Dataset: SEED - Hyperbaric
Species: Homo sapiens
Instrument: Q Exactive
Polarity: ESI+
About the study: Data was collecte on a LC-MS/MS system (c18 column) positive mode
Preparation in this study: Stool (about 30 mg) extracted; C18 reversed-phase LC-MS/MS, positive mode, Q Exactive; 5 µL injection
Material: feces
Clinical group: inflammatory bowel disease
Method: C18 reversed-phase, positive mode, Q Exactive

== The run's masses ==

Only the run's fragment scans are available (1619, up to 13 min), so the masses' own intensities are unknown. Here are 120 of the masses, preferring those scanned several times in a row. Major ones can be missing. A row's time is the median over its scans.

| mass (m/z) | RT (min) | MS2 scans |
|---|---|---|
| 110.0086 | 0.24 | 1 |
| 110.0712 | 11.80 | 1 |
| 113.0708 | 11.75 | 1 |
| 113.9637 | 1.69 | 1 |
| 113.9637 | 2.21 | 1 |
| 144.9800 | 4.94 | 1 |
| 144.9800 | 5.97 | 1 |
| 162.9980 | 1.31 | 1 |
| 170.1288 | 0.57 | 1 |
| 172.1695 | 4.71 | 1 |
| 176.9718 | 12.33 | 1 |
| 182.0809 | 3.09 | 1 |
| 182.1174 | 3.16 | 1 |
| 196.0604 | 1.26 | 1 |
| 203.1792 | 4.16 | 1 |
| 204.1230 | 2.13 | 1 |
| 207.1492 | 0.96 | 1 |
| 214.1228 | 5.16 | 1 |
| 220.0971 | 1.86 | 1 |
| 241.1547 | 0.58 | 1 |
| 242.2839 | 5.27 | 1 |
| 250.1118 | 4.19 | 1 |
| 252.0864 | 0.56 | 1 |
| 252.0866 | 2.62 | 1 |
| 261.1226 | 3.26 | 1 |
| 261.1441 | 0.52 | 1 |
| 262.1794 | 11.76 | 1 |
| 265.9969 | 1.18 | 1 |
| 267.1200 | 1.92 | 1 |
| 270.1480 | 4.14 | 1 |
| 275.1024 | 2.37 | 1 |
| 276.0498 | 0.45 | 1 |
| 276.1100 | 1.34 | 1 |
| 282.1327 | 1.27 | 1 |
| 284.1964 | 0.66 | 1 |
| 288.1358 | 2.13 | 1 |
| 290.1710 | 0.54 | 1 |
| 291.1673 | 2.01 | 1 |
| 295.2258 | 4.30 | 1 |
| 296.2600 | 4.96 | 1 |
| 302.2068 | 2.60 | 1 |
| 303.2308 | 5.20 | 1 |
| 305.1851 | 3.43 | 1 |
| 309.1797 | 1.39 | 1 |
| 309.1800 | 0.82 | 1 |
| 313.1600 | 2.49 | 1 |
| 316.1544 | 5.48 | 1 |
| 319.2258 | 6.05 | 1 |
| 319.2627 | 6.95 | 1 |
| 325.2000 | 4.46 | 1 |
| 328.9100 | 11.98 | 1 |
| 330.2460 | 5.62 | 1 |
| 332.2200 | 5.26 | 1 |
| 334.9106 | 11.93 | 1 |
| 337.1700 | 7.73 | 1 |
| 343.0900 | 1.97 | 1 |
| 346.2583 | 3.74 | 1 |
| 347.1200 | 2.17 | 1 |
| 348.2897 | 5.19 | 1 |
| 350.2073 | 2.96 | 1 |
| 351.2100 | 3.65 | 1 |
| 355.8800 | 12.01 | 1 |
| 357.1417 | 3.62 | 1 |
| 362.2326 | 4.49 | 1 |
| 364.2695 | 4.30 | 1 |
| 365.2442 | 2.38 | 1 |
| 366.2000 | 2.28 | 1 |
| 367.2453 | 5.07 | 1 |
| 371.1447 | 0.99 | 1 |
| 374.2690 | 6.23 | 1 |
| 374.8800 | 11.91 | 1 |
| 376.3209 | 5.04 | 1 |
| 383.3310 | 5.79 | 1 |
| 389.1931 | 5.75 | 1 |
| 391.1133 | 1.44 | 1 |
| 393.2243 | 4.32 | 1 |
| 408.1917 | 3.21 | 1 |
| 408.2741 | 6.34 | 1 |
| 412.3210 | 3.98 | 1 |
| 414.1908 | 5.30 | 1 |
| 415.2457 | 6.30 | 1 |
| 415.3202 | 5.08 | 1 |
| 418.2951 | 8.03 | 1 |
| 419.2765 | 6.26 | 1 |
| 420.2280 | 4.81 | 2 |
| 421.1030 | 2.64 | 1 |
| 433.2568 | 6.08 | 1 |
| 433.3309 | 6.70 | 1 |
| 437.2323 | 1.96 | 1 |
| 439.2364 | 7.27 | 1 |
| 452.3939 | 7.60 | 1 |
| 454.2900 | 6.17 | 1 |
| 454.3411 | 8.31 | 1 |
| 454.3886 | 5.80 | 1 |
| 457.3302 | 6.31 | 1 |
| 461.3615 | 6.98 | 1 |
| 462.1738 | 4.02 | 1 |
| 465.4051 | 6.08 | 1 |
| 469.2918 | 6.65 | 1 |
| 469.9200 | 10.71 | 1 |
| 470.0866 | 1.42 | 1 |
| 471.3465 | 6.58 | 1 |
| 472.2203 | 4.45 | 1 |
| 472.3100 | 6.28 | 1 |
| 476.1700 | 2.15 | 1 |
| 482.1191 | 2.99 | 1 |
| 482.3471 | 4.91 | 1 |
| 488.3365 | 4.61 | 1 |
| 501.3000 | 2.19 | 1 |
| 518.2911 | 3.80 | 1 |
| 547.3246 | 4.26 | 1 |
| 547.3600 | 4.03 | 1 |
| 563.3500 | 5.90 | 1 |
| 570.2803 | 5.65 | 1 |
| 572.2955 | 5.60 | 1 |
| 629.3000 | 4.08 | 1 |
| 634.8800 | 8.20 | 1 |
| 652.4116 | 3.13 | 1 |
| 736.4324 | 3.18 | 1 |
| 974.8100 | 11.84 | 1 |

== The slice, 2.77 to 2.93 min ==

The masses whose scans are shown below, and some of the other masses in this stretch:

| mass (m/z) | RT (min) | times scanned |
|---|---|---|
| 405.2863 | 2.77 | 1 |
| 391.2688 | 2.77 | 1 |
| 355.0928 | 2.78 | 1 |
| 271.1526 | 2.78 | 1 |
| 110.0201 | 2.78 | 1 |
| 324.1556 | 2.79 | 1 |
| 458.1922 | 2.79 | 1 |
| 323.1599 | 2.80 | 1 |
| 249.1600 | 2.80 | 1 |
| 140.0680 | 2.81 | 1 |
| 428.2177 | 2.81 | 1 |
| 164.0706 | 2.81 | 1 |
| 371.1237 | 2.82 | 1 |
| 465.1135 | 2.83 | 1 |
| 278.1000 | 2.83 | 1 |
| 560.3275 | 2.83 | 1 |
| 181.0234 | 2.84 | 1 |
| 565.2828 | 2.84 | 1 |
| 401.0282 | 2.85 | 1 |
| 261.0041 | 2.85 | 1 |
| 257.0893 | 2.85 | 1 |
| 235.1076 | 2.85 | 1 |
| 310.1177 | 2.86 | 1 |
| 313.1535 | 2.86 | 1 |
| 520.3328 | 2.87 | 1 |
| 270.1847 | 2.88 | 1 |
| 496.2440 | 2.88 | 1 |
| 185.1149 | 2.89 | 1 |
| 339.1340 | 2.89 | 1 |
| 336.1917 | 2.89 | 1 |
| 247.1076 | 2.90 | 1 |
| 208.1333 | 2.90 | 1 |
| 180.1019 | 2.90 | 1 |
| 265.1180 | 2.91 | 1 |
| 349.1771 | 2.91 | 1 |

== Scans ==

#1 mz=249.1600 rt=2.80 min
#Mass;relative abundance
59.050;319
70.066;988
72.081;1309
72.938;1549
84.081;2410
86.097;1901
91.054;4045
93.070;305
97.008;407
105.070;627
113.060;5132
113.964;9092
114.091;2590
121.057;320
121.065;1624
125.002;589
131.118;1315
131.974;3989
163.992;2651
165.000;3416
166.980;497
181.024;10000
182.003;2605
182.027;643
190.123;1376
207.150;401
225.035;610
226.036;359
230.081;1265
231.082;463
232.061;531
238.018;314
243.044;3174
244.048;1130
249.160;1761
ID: Small ions: 131.118 C6H15N2O+, 121.065 C8H9O+, 114.091 C6H12NO+, 113.060 C6H9O2+, 105.070 C8H9+, 91.054 C7H7+, 86.097 C5H12N+, 84.081 C5H10N+, 72.081 C4H10N+, 70.066 C4H8N+. Often a marker: 91.054 (benzyl or tropylium), 86.097 (leucine or isoleucine immonium), 84.081 (lysine or pipecolate immonium); isomers are possible.

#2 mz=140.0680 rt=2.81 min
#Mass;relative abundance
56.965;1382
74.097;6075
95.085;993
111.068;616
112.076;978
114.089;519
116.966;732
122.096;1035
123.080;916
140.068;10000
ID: Ion formula probably C5H11NNaO2+. This spectrum alone may not be enough to confirm it.

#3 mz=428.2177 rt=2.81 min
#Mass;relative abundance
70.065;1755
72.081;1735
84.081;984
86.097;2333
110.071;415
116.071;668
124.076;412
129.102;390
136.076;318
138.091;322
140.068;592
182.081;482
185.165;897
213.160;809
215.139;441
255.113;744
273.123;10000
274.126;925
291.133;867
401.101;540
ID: Candidate ion formulas, none certain: C23H30N3O5+, score 0.63. Top candidate: [M+H]+ of C23H29N3O5. If C23H30N3O5+: assigned product ions: 291.133 C15H19N2O4+, 273.123 C15H17N2O3+, 255.113 C15H15N2O2+, 215.139 C10H19N2O3+, 213.160 C11H21N2O2+, 185.165 C10H21N2O+, 182.081 C9H12NO3+, 124.076 C7H10NO+, 116.071 C5H10NO2+, 110.071 C5H8N3+, 86.097 C5H12N+, 84.081 C5H10N+, 72.081 C4H10N+, 70.065 C4H8N+.

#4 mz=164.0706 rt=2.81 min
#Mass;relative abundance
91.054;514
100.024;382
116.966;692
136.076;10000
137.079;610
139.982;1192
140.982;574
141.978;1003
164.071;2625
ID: The ion is C9H10NO2+. Another ion of the same compound would help confirm this. Estimated probability 0.98.
Peaks: m/z 164.071 precursor; m/z 91.054 C7H7+ (loss of C2H3NO2)

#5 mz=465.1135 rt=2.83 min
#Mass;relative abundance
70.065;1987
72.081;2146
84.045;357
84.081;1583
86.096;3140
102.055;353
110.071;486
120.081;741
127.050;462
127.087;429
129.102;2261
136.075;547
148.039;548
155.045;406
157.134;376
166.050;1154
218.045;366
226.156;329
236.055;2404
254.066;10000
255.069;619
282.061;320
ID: Candidate ion formulas, none certain: C20H21N2O11+, score 0.82. Top candidate: [M+H]+ of C20H20N2O11. If C20H21N2O11+: fragment formulas: 254.066 C11H12NO6+, 236.055 C11H10NO5+, 166.050 C8H8NO3+, 155.045 C6H7N2O3+, 148.039 C8H6NO2+, 136.075 C8H10NO+, 129.102 C6H13N2O+, 127.087 C6H11N2O+, 127.050 C5H7N2O2+, 120.081 C8H10N+, 86.096 C5H12N+, 84.081 C5H10N+, 72.081 C4H10N+, 70.065 C4H8N+.

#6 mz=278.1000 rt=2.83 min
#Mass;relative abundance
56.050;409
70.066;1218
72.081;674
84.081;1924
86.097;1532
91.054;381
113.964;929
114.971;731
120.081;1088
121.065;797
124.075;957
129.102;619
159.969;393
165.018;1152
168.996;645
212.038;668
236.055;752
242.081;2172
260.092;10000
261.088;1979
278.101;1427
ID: Small ions: 121.065 C8H9O+, 120.081 C8H10N+, 86.097 C5H12N+, 84.081 C5H10N+, 72.081 C4H10N+, 70.066 C4H8N+. Often a marker: 86.097 (leucine or isoleucine immonium), 84.081 (lysine or pipecolate immonium); isomers are possible.

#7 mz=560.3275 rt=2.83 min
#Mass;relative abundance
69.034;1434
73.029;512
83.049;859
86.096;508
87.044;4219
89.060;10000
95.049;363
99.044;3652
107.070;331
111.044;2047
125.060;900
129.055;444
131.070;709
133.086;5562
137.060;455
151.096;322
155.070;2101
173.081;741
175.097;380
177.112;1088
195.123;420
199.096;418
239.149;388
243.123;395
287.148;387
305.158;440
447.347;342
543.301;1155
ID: C24H50NO13+; most likely C24H46O13 as [M+NH4]+. No structure assigned. Estimated probability 0.98.
Peaks: m/z 543.301 C24H47O13+ (loss of NH3); m/z 305.158 C14H25O7+; m/z 199.096 C10H15O4+; m/z 195.123 C8H19O5+; m/z 177.112 C8H17O4+; m/z 173.081 C8H13O4+; m/z 155.070 C8H11O3+; m/z 137.060 C8H9O2+; m/z 133.086 C6H13O3+; m/z 131.070 C6H11O3+; m/z 129.055 C6H9O3+; m/z 125.060 C7H9O2+; m/z 111.044 C6H7O2+; m/z 99.044 C5H7O2+; m/z 89.060 C4H9O2+; m/z 87.044 C4H7O2+; m/z 83.049 C5H7O+; m/z 73.029 C3H5O2+; m/z 69.034 C4H5O+

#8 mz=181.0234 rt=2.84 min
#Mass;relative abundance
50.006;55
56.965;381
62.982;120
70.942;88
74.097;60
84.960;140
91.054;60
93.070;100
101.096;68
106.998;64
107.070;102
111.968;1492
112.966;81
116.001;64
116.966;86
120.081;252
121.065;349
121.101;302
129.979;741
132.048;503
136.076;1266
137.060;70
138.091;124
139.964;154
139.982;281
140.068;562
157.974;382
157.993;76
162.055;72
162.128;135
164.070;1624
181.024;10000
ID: Not annotated.

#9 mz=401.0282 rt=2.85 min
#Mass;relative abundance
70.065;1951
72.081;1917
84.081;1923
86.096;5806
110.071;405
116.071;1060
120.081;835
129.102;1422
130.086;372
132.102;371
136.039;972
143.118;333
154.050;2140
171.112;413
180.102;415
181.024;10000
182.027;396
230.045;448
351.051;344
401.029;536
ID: Small ions: 154.050 C7H8NO3+, 129.102 C6H13N2O+, 120.081 C8H10N+, 116.071 C5H10NO2+, 86.096 C5H12N+, 84.081 C5H10N+, 72.081 C4H10N+, 70.065 C4H8N+. Often a marker: 86.096 (leucine or isoleucine immonium), 84.081 (lysine or pipecolate immonium), 70.065 (proline immonium); isomers are possible.

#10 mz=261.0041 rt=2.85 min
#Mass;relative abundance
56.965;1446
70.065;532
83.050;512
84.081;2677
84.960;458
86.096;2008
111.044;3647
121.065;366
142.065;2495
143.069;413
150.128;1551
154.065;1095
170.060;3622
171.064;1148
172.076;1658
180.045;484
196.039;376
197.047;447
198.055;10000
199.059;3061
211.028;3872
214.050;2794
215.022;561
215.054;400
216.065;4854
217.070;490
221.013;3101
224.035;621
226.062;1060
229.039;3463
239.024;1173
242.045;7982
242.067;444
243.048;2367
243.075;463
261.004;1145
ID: Unassigned.

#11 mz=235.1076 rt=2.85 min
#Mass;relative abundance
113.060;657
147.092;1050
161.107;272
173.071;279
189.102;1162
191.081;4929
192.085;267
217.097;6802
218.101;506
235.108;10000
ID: [M+H]+ of C12H14N2O3; best candidate, uncertain: 4-(2-hydroxyethyl)-6,7-dimethyl-1H-quinoxaline-2,3-dione, Cc1cc2[nH]c(=O)c(=O)n(CCO)c2cc1C. Estimated probability 0.56.
Ranked candidates for C12H14N2O3 [M+H]+: 4-(2-hydroxyethyl)-6,7-dimethyl-1H-quinoxaline-2,3-dione, Cc1cc2[nH]c(=O)c(=O)n(CCO)c2cc1C 56%; other 44%
Peaks: m/z 235.108 precursor; m/z 217.097 C12H13N2O2+ (loss of H2O); m/z 191.081 C10H11N2O2+ (loss of C2H4O); m/z 189.102 C11H13N2O+ (loss of CH2O2); m/z 173.071 C10H9N2O+ (loss of C2H6O2); m/z 161.107 C10H13N2+ (loss of C2H2O3); m/z 147.092 C9H11N2+ (loss of C3H4O3); m/z 113.060 C6H9O2+ (loss of C6H6N2O)

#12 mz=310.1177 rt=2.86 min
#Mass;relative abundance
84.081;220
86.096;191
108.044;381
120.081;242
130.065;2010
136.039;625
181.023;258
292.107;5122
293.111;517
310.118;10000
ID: C17H16N3O3+; most likely C17H15N3O3 as [M+H]+. No structure assigned. Estimated probability 0.77.
Peaks: m/z 310.118 precursor; m/z 292.107 C17H14N3O2+ (loss of H2O); m/z 136.039 C7H6NO2+ (loss of C10H10N2O); m/z 130.065 C9H8N+ (loss of C8H8N2O3); m/z 120.081 C8H10N+ (loss of C9H6N2O3); m/z 108.044 C6H6NO+; m/z 84.081 C5H10N+

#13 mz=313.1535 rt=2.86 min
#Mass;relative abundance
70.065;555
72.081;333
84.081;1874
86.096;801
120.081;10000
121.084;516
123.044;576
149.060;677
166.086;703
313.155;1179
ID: [M+H]+ of C18H20N2O3: Phe-Phe, NC(Cc1ccccc1)C(=O)NC(Cc1ccccc1)C(=O)O, or an isomer much like it. Estimated probability 0.91. Class: Carboxylic acids and derivatives.
Peaks: m/z 313.155 precursor; m/z 166.086 C9H12NO2+ (loss of C9H9NO); m/z 149.060 C9H9O2+ (loss of C9H12N2O); m/z 123.044 C7H7O2+ (loss of C11H14N2O); m/z 120.081 C8H10N+ (loss of C10H11NO3); m/z 86.096 C5H12N+; m/z 84.081 C5H10N+; m/z 70.065 C4H8N+

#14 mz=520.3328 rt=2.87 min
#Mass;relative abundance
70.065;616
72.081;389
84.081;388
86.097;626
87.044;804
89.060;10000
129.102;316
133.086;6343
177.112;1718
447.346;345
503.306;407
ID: The ion is C22H50NO12+. Estimated probability 0.98.
Peaks: m/z 503.306 C22H47O12+ (loss of NH3); m/z 177.112 C8H17O4+; m/z 133.086 C6H13O3+; m/z 89.060 C4H9O2+; m/z 87.044 C4H7O2+

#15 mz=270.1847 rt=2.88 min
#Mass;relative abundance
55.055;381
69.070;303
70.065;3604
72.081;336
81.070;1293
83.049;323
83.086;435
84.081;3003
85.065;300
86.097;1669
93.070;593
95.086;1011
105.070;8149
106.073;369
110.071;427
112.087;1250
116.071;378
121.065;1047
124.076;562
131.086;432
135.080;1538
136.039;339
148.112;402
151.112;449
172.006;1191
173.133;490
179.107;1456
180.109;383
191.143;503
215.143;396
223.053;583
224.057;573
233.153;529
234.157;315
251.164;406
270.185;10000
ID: C18H24NO+; most likely C18H23NO as [M+H]+. No structure assigned. Estimated probability 0.82.
Peaks: m/z 270.185 precursor; m/z 215.143 C15H19O+ (loss of C3H5N); m/z 191.143 C13H19O+ (loss of C5H5N); m/z 173.133 C13H17+ (loss of C5H7NO); m/z 151.112 C10H15O+ (loss of C8H9N); m/z 148.112 C10H14N+ (loss of C8H10O); m/z 135.080 C9H11O+ (loss of C9H13N); m/z 131.086 C10H11+ (loss of C8H13NO); m/z 124.076 C7H10NO+ (loss of C11H14); m/z 121.065 C8H9O+ (loss of C10H15N); m/z 105.070 C8H9+ (loss of C10H15NO); m/z 95.086 C7H11+ (loss of C11H13NO); m/z 93.070 C7H9+ (loss of C11H15NO); m/z 86.097 C5H12N+ (loss of C13H12O); m/z 84.081 C5H10N+ (loss of C13H14O); m/z 83.086 C6H11+ (loss of C12H13NO); m/z 81.070 C6H9+ (loss of C12H15NO); m/z 72.081 C4H10N+ (loss of C14H14O); m/z 70.065 C4H8N+; m/z 55.055 C4H7+

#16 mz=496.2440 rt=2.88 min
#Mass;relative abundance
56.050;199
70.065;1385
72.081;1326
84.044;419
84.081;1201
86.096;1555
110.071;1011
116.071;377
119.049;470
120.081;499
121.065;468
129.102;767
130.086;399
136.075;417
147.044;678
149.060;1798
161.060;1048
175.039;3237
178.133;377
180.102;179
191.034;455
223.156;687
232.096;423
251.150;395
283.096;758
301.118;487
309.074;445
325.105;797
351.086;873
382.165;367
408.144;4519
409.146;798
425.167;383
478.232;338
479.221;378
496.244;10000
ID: C27H34N3O6+; most likely C27H33N3O6 as [M+H]+. No structure assigned. Estimated probability 0.92.
Ranked candidates for C27H33N3O6 [M+H]+: COc1c2ccc(c1OC)Oc1cc(ccc1O)C=CC(=O)NCCCNCCCCNC(=O)C=C2 9%; COc1ccc2cc1Oc1cc(cc(OC)c1O)C=CC(=O)NCCCCNCCCNC(=O)C=C2 6%; COc1cc2ccc1Oc1cc(cc(OC)c1O)C=CC(=O)NCCCCNCCCNC(=O)C=C2 (in silico) 4%; COc1cc2ccc1Oc1cc(cc(OC)c1O)C=CC(=O)NCCCNCCCCNC(=O)C=C2 (in silico) 3%; other 78%
Peaks: m/z 496.244 precursor; m/z 478.232 C27H32N3O5+ (loss of H2O); m/z 408.144 C23H22NO6+ (loss of C4H12N2); m/z 382.165 C22H24NO5+ (loss of C5H10N2O); m/z 351.086 C20H15O6+ (loss of C7H19N3); m/z 325.105 C17H15N3O4+•; m/z 301.118 C16H17N2O4+ (loss of C11H17NO2); m/z 283.096 C17H15O4+; m/z 251.150 C11H23O6+; m/z 232.096 C13H14NO3+; m/z 223.156 C13H21NO2+•; m/z 191.034 C10H7O4+; m/z 178.133 C10H16N3+; m/z 175.039 C10H7O3+; m/z 161.060 C10H9O2+; m/z 149.060 C9H9O2+; m/z 147.044 C9H7O2+; m/z 136.075 C8H10NO+; m/z 130.086 C6H12NO2+; m/z 129.102 C6H13N2O+; m/z 121.065 C8H9O+; m/z 120.081 C8H10N+; m/z 119.049 C8H7O+; m/z 116.071 C5H10NO2+; m/z 110.071 C5H8N3+; m/z 86.096 C5H12N+; m/z 84.081 C5H10N+; m/z 84.044 C4H6NO+; m/z 72.081 C4H10N+; m/z 70.065 C4H8N+; m/z 56.050 C3H6N+

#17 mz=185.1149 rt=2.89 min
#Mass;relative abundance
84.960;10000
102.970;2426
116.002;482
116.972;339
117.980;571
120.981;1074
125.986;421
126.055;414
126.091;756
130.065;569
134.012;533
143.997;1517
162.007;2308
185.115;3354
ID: Small ions: 126.091 C7H12NO+.

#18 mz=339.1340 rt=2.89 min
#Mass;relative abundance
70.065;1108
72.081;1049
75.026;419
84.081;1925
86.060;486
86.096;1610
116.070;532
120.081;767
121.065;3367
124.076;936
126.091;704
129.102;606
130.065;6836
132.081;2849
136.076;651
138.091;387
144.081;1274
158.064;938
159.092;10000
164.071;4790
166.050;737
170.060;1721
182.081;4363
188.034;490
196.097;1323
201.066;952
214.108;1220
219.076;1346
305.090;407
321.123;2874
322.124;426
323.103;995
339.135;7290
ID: C19H19N2O4+; most likely C19H18N2O4 as [M+H]+. No structure assigned. Estimated probability 0.84.
Peaks: m/z 339.135 precursor; m/z 323.103 C18H15N2O4+ (loss of CH4); m/z 321.123 C19H17N2O3+ (loss of H2O); m/z 219.076 C11H11N2O3+ (loss of C8H8O); m/z 201.066 C11H9N2O2+ (loss of C8H10O2); m/z 196.097 C10H14NO3+ (loss of C9H5NO); m/z 188.034 C10H6NO3+ (loss of C9H13NO); m/z 182.081 C9H12NO3+ (loss of C10H7NO); m/z 170.060 C11H8NO+ (loss of C8H11NO3); m/z 166.050 C8H8NO3+ (loss of C11H11NO); m/z 164.071 C9H10NO2+ (loss of C10H9NO2); m/z 159.092 C10H11N2+ (loss of C9H8O4); m/z 144.081 C10H10N+ (loss of C9H9NO4); m/z 136.076 C8H10NO+; m/z 132.081 C9H10N+; m/z 130.065 C9H8N+; m/z 126.091 C7H12NO+; m/z 124.076 C7H10NO+; m/z 121.065 C8H9O+; m/z 120.081 C8H10N+; m/z 116.070 C5H10NO2+; m/z 86.096 C5H12N+; m/z 86.060 C4H8NO+; m/z 84.081 C5H10N+; m/z 72.081 C4H10N+; m/z 70.065 C4H8N+

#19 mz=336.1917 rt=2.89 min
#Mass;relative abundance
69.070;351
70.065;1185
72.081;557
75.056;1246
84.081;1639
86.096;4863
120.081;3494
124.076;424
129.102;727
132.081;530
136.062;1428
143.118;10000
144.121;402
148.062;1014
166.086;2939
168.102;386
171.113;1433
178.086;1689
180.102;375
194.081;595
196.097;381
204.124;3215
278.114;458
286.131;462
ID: C17H26N3O4+; most likely C17H25N3O4 as [M+H]+. No structure assigned. Estimated probability 0.96.
Ranked candidates for C17H25N3O4 [M+H]+: Gly-Ile-Phe, CCC(C)C(NC(=O)CN)C(=O)NC(Cc1ccccc1)C(=O)O 49%; Gly-Leu-Phe, CC(C)CC(NC(=O)CN)C(=O)NC(Cc1ccccc1)C(=O)O 25%; other 26%
Peaks: m/z 278.114 C13H16N3O4+ (loss of C4H10); m/z 194.081 C10H12NO3+ (loss of C7H14N2O); m/z 178.086 C10H12NO2+ (loss of C7H14N2O2); m/z 171.113 C8H15N2O2+ (loss of C9H11NO2); m/z 166.086 C9H12NO2+ (loss of C8H14N2O2); m/z 143.118 C7H15N2O+ (loss of C10H11NO3); m/z 132.081 C9H10N+; m/z 129.102 C6H13N2O+; m/z 124.076 C7H10NO+; m/z 120.081 C8H10N+; m/z 86.096 C5H12N+; m/z 84.081 C5H10N+; m/z 75.056 C2H7N2O+; m/z 72.081 C4H10N+; m/z 70.065 C4H8N+

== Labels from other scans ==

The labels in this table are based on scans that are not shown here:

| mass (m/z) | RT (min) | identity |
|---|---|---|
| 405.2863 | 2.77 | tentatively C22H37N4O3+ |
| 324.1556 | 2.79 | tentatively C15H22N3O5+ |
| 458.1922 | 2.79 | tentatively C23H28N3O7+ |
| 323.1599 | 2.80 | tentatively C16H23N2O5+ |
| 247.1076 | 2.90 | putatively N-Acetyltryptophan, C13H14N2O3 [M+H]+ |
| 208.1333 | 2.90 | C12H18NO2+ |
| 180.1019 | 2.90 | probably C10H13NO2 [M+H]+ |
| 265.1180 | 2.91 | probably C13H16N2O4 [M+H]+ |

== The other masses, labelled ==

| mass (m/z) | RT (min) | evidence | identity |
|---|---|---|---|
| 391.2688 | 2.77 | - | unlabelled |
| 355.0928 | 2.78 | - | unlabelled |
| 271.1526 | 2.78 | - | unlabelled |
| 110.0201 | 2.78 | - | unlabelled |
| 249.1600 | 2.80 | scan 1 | unlabelled |
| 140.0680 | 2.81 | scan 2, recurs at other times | tentatively C5H11NNaO2+ (perhaps background, or a peak's tail) |
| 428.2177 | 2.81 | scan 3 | unlabelled |
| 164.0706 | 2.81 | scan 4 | probably C9H10NO2+ |
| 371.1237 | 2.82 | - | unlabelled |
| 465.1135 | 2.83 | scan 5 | unlabelled |
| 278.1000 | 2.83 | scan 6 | unlabelled |
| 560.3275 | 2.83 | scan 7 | probably C24H46O13 [M+NH4]+, in a PEG-type series, so probably a contaminant |
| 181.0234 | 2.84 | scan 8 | unlabelled |
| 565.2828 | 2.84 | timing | probably [M+Na]+ of the molecule that gives 560.3275 (C24H46O13), in a PEG-type series, so probably a contaminant |
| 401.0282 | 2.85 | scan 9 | unlabelled |
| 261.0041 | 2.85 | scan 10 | unlabelled |
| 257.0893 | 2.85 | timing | probably [M+Na]+ of the molecule that gives 235.1076 (C12H14N2O3) |
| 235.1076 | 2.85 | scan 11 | tentatively 4-(2-hydroxyethyl)-6,7-dimethyl-1H-quinoxaline-2,3-dione, C12H14N2O3 [M+H]+ |
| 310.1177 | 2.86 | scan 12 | probably C17H15N3O3 [M+H]+ |
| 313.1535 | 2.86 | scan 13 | Phe-Phe or an isomer, C18H20N2O3 [M+H]+ |
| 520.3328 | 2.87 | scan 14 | C22H50NO12+ |
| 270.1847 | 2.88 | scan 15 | probably C18H23NO [M+H]+ |
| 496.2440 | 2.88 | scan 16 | probably C27H33N3O6 [M+H]+ |
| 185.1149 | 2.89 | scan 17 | unlabelled |
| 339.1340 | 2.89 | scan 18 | probably C19H18N2O4 [M+H]+ |
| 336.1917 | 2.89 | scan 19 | probably C17H25N3O4 [M+H]+ |
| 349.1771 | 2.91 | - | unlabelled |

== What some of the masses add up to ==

- At 2.83 min, 2 masses probably come from one molecule, C24H46O13, in a PEG-type series, so probably a contaminant: 560.3275 [M+NH4]+ and 565.2828 [M+Na]+.
- At 2.85 min, 2 masses probably come from one molecule, tentatively 4-(2-hydroxyethyl)-6,7-dimethyl-1H-quinoxaline-2,3-dione (C12H14N2O3): 235.1076 [M+H]+ and 257.0893 [M+Na]+.